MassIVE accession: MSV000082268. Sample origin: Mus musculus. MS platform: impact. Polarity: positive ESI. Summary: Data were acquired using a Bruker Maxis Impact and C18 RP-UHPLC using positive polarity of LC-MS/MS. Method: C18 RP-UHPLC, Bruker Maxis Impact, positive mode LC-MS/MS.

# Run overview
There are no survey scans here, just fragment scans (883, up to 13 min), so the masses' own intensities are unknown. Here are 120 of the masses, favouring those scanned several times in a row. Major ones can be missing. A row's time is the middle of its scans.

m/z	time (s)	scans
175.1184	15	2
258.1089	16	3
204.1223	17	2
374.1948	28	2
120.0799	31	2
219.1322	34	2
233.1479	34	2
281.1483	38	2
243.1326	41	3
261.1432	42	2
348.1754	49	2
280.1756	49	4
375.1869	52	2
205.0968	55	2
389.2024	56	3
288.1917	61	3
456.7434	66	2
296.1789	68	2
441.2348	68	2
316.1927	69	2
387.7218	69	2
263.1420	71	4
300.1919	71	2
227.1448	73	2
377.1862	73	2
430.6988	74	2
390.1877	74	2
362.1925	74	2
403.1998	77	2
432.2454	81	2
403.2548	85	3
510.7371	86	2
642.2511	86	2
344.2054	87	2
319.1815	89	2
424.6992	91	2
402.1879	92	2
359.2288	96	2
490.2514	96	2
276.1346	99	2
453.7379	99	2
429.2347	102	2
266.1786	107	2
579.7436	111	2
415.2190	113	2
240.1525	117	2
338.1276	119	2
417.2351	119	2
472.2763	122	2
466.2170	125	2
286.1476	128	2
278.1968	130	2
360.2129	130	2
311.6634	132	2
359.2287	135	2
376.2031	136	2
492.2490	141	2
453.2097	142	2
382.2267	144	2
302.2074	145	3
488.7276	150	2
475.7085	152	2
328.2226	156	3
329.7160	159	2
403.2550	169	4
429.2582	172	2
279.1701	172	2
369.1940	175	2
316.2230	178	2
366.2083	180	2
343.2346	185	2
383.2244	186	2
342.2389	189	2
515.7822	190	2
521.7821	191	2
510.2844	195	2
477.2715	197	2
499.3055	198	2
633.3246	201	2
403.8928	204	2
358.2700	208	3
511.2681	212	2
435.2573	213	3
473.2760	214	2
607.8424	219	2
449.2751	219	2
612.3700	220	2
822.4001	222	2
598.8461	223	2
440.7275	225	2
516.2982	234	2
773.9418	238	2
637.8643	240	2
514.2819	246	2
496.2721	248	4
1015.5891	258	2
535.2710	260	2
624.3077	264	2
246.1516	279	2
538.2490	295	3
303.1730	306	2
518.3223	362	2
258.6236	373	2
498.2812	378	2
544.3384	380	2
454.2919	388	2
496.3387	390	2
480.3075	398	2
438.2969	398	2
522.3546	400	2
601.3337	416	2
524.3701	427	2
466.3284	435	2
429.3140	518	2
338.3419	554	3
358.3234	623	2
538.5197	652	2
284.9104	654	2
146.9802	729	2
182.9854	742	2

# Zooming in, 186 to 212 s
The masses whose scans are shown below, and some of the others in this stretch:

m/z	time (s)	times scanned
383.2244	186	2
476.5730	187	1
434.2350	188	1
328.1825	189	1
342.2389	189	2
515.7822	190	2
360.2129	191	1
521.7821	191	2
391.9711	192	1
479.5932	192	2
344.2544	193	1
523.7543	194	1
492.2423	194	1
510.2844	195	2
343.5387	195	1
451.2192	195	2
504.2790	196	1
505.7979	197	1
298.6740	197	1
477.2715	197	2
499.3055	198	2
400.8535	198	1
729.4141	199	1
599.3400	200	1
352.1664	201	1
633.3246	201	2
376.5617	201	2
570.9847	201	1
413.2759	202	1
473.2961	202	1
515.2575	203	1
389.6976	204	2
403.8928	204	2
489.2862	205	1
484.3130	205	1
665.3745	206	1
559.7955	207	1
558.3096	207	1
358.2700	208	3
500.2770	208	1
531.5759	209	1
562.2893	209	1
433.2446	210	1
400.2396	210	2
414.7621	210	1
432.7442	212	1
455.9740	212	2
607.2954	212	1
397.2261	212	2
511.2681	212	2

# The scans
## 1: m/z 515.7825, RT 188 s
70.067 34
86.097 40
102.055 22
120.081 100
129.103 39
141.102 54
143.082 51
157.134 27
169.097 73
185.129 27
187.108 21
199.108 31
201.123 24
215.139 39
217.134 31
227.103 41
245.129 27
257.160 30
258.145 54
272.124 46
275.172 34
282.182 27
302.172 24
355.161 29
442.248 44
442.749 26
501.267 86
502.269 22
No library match. No confident formula. Low-mass fragments fit 169.097 C8H13N2O2+, 157.134 C8H17N2O+, 102.055 C4H8NO2+.

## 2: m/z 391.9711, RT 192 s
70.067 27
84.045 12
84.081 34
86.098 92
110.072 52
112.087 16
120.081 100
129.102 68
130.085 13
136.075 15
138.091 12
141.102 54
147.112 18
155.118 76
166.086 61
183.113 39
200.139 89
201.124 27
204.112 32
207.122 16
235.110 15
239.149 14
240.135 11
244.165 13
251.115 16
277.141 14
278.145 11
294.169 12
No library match. No confident formula. Low-mass fragments fit 147.112 C6H15N2O2+, 141.102 C7H13N2O+, 84.081 C5H10N+, 84.045 C4H6NO+.

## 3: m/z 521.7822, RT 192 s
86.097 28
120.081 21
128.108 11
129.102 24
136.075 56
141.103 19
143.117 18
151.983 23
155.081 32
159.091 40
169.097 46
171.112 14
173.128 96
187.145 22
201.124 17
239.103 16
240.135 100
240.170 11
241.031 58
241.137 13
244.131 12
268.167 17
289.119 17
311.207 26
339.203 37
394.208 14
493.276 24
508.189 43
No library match. No confident formula. Low-mass fragments fit 173.128 C8H17N2O2+, 159.091 C10H11N2+, 141.103 C7H13N2O+, 136.075 C8H10NO+, 128.108 C7H14NO+.

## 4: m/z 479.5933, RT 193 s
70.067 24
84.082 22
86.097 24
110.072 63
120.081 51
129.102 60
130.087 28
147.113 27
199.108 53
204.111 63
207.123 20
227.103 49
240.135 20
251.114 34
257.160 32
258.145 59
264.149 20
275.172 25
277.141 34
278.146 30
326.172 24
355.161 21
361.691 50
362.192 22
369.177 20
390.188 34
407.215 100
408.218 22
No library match. No confident formula. Low-mass fragments fit 147.113 C6H15N2O2+, 130.087 C6H12NO2+.

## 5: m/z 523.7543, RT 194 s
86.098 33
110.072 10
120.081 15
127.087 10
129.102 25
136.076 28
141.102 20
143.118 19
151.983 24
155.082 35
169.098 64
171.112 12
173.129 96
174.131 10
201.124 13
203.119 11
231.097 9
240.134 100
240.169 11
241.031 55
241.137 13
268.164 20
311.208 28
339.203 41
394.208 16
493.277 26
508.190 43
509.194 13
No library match. No confident formula. Low-mass fragments fit 136.076 C8H10NO+, 127.087 C6H11N2O+.

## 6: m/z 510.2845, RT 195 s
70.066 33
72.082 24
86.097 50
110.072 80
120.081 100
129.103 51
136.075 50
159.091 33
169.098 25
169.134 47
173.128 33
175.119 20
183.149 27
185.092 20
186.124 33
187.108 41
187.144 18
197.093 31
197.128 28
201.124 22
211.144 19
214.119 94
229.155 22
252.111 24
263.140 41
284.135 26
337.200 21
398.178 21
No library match. No confident formula. Low-mass fragments fit 169.134 C9H17N2O+, 159.091 C10H11N2+.

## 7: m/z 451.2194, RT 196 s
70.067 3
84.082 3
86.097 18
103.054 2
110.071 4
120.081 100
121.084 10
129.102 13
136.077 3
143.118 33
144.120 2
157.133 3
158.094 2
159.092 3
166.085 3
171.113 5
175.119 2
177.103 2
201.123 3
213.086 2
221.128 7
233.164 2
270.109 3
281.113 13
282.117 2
Likely formula C21H30N4O7 ([M+H]+, ion C21H31N4O7+).
Peak assignments: 281.113: C13H17N2O5+ (loss of C8H14N2O2) | 221.128: C12H17N2O2+ | 171.113: C8H15N2O2+ | 143.118: C7H15N2O+

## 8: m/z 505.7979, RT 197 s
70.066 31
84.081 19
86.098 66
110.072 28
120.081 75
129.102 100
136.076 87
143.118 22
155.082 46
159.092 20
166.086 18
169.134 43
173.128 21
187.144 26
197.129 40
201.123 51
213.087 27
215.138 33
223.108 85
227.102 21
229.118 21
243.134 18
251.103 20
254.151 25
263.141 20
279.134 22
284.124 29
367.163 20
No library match. No confident formula. Low-mass fragments fit 169.134 C9H17N2O+, 159.092 C10H11N2+, 143.118 C7H15N2O+, 136.076 C8H10NO+, 84.081 C5H10N+.

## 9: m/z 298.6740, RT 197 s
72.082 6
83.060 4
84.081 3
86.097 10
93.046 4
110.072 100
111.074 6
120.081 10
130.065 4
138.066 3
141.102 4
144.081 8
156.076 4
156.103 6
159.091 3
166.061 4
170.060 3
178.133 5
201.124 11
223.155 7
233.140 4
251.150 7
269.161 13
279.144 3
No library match. No confident formula.

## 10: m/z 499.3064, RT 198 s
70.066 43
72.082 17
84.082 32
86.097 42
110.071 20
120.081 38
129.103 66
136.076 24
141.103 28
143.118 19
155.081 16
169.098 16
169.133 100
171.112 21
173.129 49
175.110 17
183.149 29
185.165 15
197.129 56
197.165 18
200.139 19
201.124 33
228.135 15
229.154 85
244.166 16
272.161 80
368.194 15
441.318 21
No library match. No confident formula. Low-mass fragments fit 143.118 C7H15N2O+, 141.103 C7H13N2O+, 136.076 C8H10NO+.

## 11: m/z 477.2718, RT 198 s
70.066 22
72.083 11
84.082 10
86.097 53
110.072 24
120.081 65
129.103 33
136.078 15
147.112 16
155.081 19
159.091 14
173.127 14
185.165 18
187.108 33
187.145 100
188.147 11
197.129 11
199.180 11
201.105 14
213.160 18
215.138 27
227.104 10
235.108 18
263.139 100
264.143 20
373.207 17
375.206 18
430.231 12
Likely formula C24H36N4O6 ([M+H]+, ion C24H37N4O6+).
Peak assignments: 430.231: C23H32N3O5+ (loss of CH5NO) | 373.207: C16H29N4O6+ (loss of C8H8) | 263.139: C14H19N2O3+ | 235.108: C12H15N2O3+ | 227.104: C13H13N3O+• | 215.138: C10H19N2O3+ | 213.160: C11H21N2O2+ | 199.180: C11H23N2O+ | 187.145: C9H19N2O2+ | 187.108: C8H15N2O3+ | 185.165: C10H21N2O+ | 173.127: C8H17N2O2+ | 159.091: C10H11N2+ | 155.081: C7H11N2O2+ | 147.112: C6H15N2O2+ | 86.097: C5H12N+
Possible structures for C24H36N4O6 [M+H]+ (probability): CC(C)CC(NC(=O)C(N)C(C)O)C(=O)NC(Cc1ccccc1)C(=O)N1CCCC1C(=O)O (in silico): 0.10 | CCC(C)C(NC(=O)C(N)C(C)O)C(=O)NC(Cc1ccccc1)C(=O)N1CCCC1C(=O)O (in silico): 0.08 | none of these: 0.82

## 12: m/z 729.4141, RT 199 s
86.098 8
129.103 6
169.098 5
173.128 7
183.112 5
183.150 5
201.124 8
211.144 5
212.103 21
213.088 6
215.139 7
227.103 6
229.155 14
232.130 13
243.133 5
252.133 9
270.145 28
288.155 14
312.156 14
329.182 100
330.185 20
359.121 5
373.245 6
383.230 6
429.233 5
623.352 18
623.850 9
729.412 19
Likely formula C32H56N8O11 ([M+H]+, ion C32H57N8O11+).
Peak assignments: 729.412: C32H57N8O11+ precursor | 623.352: C28H47N8O8+ (loss of C4H10O3) | 288.155: C12H22N3O5+ | 243.133: C11H19N2O4+ | 229.155: C11H21N2O3+ | 215.139: C10H19N2O3+ | 213.088: C10H9N6+ | 212.103: C9H14N3O3+ | 211.144: C11H19N2O2+ | 201.124: C9H17N2O3+ | 183.150: C10H19N2O+ | 183.112: C9H15N2O2+ | 173.128: C8H17N2O2+

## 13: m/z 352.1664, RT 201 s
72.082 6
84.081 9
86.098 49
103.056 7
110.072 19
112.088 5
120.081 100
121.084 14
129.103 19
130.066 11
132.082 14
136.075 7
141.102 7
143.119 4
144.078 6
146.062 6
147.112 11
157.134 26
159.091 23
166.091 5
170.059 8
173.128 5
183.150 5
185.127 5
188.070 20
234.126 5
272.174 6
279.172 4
Tentatively H-phe-trp-oh, NC(Cc1ccccc1)C(=O)NC(Cc1c[nH]c2ccccc12)C(=O)O or a related isomer (C20H21N3O3, [M+H]+). Class: Carboxylic acids and derivatives.
Peak assignments: 234.126: C17H16N+ (loss of C3H6N2O3) | 188.070: C11H10NO2+ (loss of C9H12N2O) | 170.059: C11H8NO+ (loss of C9H14N2O2) | 159.091: C10H11N2+ (loss of C10H11NO3) | 147.112: C6H15N2O2+ | 141.102: C7H13N2O+ | 136.075: C8H10NO+ | 132.082: C9H10N+ | 110.072: C5H8N3+ | 84.081: C5H10N+
Possible structures for C20H21N3O3 [M+H]+ (probability): H-phe-trp-oh, NC(Cc1ccccc1)C(=O)NC(Cc1c[nH]c2ccccc12)C(=O)O: 0.36 | none of these: 0.64

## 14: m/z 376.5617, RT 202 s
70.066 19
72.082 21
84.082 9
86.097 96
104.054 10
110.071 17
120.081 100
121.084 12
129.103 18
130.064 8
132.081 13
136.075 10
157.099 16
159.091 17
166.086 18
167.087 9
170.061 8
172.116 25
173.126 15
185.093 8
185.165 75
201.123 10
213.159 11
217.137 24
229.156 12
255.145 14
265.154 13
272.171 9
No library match. No confident formula. Low-mass fragments fit 159.091 C10H11N2+, 132.081 C9H10N+, 130.064 C9H8N+, 110.071 C5H8N3+.

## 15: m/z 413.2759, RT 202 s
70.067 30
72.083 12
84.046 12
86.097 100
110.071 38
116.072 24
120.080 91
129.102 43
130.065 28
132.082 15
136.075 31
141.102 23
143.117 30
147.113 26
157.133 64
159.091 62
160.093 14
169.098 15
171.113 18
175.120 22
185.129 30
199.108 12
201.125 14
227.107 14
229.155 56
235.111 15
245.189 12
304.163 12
Likely formula C20H36N4O5 ([M+H]+, ion C20H37N4O5+).
Peak assignments: 245.189: C17H25O+ (loss of C3H12N4O4) | 229.155: C11H21N2O3+ (loss of C9H16N2O2) | 227.107: C15H15O2+ | 201.125: C12H15N3+• | 199.108: C9H15N2O3+ | 185.129: C9H17N2O2+ | 171.113: C8H15N2O2+ | 169.098: C8H13N2O2+ | 159.091: C10H11N2+ | 157.133: C8H17N2O+ | 147.113: C6H15N2O2+ | 143.117: C7H15N2O+ | 141.102: C7H13N2O+ | 136.075: C8H10NO+ | 130.065: C9H8N+ | 110.071: C5H8N3+

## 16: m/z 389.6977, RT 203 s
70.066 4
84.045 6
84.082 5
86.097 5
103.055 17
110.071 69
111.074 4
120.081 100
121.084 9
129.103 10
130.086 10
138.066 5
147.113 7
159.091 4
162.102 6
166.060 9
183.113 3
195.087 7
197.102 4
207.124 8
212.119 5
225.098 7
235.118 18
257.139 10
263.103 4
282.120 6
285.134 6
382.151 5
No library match. No confident formula. Low-mass fragments fit 162.102 C9H12N3+, 147.113 C6H15N2O2+, 130.086 C6H12NO2+, 103.055 C8H7+, 84.045 C4H6NO+.

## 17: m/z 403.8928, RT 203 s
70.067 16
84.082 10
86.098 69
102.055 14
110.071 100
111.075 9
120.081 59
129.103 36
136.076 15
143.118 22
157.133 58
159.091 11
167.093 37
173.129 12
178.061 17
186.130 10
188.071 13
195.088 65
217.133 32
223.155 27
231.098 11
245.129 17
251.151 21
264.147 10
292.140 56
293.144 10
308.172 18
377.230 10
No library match. No confident formula. Low-mass fragments fit 157.133 C8H17N2O+, 143.118 C7H15N2O+, 136.076 C8H10NO+, 102.055 C4H8NO2+.

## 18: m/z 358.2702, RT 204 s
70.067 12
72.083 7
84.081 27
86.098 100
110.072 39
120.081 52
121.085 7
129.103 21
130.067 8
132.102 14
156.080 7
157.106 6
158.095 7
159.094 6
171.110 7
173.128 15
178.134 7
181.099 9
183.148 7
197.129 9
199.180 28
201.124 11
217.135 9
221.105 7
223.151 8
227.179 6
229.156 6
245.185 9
Ion formula C18H36N3O4+; adduct and structure open. A better scan would help confirm this.
Peak assignments: 245.185: C12H25N2O3+ (loss of C6H11NO) | 227.179: C17H23+ | 201.124: C9H17N2O3+ (loss of C9H19NO) | 199.180: C11H23N2O+ (loss of C7H13NO3) | 197.129: C10H17N2O2+ (loss of C8H19NO2) | 178.134: C10H16N3+ | 173.128: C8H17N2O2+ (loss of C10H19NO2) | 132.102: C6H14NO2+ | 110.072: C5H8N3+ | 84.081: C5H10N+

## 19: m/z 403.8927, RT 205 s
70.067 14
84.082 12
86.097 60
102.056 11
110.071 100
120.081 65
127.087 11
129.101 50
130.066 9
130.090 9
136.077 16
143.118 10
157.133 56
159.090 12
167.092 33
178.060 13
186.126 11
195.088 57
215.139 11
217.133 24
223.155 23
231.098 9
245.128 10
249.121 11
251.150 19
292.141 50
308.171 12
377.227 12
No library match. No confident formula. Low-mass fragments fit 157.133 C8H17N2O+, 143.118 C7H15N2O+, 130.066 C9H8N+, 127.087 C6H11N2O+, 102.056 C4H8NO2+.

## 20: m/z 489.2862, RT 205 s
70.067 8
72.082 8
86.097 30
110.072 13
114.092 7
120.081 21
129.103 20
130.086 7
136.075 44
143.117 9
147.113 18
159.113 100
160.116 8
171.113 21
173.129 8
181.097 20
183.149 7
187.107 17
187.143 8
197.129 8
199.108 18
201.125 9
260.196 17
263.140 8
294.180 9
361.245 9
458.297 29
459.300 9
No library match. No confident formula. Low-mass fragments fit 147.113 C6H15N2O2+, 130.086 C6H12NO2+.

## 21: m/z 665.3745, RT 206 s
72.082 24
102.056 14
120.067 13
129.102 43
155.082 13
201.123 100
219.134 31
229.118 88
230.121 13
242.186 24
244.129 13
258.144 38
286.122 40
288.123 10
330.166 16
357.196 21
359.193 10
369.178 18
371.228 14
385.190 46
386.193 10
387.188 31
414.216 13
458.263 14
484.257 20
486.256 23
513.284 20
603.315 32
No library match. No confident formula. Low-mass fragments fit 102.056 C4H8NO2+.

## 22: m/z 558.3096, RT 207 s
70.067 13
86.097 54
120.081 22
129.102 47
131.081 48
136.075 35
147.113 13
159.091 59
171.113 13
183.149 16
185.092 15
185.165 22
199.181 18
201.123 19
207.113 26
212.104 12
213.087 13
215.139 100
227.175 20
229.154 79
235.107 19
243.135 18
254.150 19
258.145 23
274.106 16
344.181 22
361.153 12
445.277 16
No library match. No confident formula. Low-mass fragments fit 159.091 C10H11N2+, 147.113 C6H15N2O2+, 131.081 C5H11N2O2+.

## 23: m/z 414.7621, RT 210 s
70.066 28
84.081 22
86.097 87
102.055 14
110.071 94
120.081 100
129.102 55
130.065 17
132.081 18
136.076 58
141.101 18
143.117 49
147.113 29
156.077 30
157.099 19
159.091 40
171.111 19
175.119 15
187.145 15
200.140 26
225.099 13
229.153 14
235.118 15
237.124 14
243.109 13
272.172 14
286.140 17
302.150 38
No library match. No confident formula. Low-mass fragments fit 159.091 C10H11N2+, 156.077 C6H10N3O2+, 147.113 C6H15N2O2+, 136.076 C8H10NO+, 132.081 C9H10N+, 130.065 C9H8N+, 102.055 C4H8NO2+, 86.097 C5H12N+, 84.081 C5H10N+.

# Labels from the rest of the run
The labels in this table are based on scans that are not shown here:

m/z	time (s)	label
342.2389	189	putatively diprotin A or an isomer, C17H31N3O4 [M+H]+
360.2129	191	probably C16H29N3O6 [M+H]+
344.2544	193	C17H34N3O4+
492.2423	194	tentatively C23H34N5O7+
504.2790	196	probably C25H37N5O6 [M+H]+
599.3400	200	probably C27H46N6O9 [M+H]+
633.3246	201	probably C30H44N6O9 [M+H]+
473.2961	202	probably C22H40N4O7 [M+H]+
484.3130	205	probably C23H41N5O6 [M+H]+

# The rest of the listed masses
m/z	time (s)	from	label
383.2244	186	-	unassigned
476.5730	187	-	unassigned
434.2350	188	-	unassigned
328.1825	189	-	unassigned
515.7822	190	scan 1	unassigned
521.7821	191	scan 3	unassigned
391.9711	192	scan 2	unassigned
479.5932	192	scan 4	unassigned
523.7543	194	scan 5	unassigned
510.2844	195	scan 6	unassigned
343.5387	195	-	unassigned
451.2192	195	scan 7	probably C21H30N4O7 [M+H]+
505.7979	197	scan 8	unassigned
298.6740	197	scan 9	unassigned
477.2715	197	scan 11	probably C24H36N4O6 [M+H]+
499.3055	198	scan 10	unassigned
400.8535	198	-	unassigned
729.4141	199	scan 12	probably C32H56N8O11 [M+H]+
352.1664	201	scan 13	tentatively H-phe-trp-oh or an isomer, C20H21N3O3 [M+H]+
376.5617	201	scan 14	unassigned
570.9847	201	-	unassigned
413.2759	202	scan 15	probably C20H36N4O5 [M+H]+
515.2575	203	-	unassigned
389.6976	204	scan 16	unassigned
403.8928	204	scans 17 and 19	unassigned
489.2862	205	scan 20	unassigned
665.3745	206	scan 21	unassigned
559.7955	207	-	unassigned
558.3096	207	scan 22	unassigned
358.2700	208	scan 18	probably C18H36N3O4+
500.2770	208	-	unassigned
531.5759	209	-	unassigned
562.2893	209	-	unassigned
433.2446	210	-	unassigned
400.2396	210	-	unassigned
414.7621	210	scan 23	unassigned
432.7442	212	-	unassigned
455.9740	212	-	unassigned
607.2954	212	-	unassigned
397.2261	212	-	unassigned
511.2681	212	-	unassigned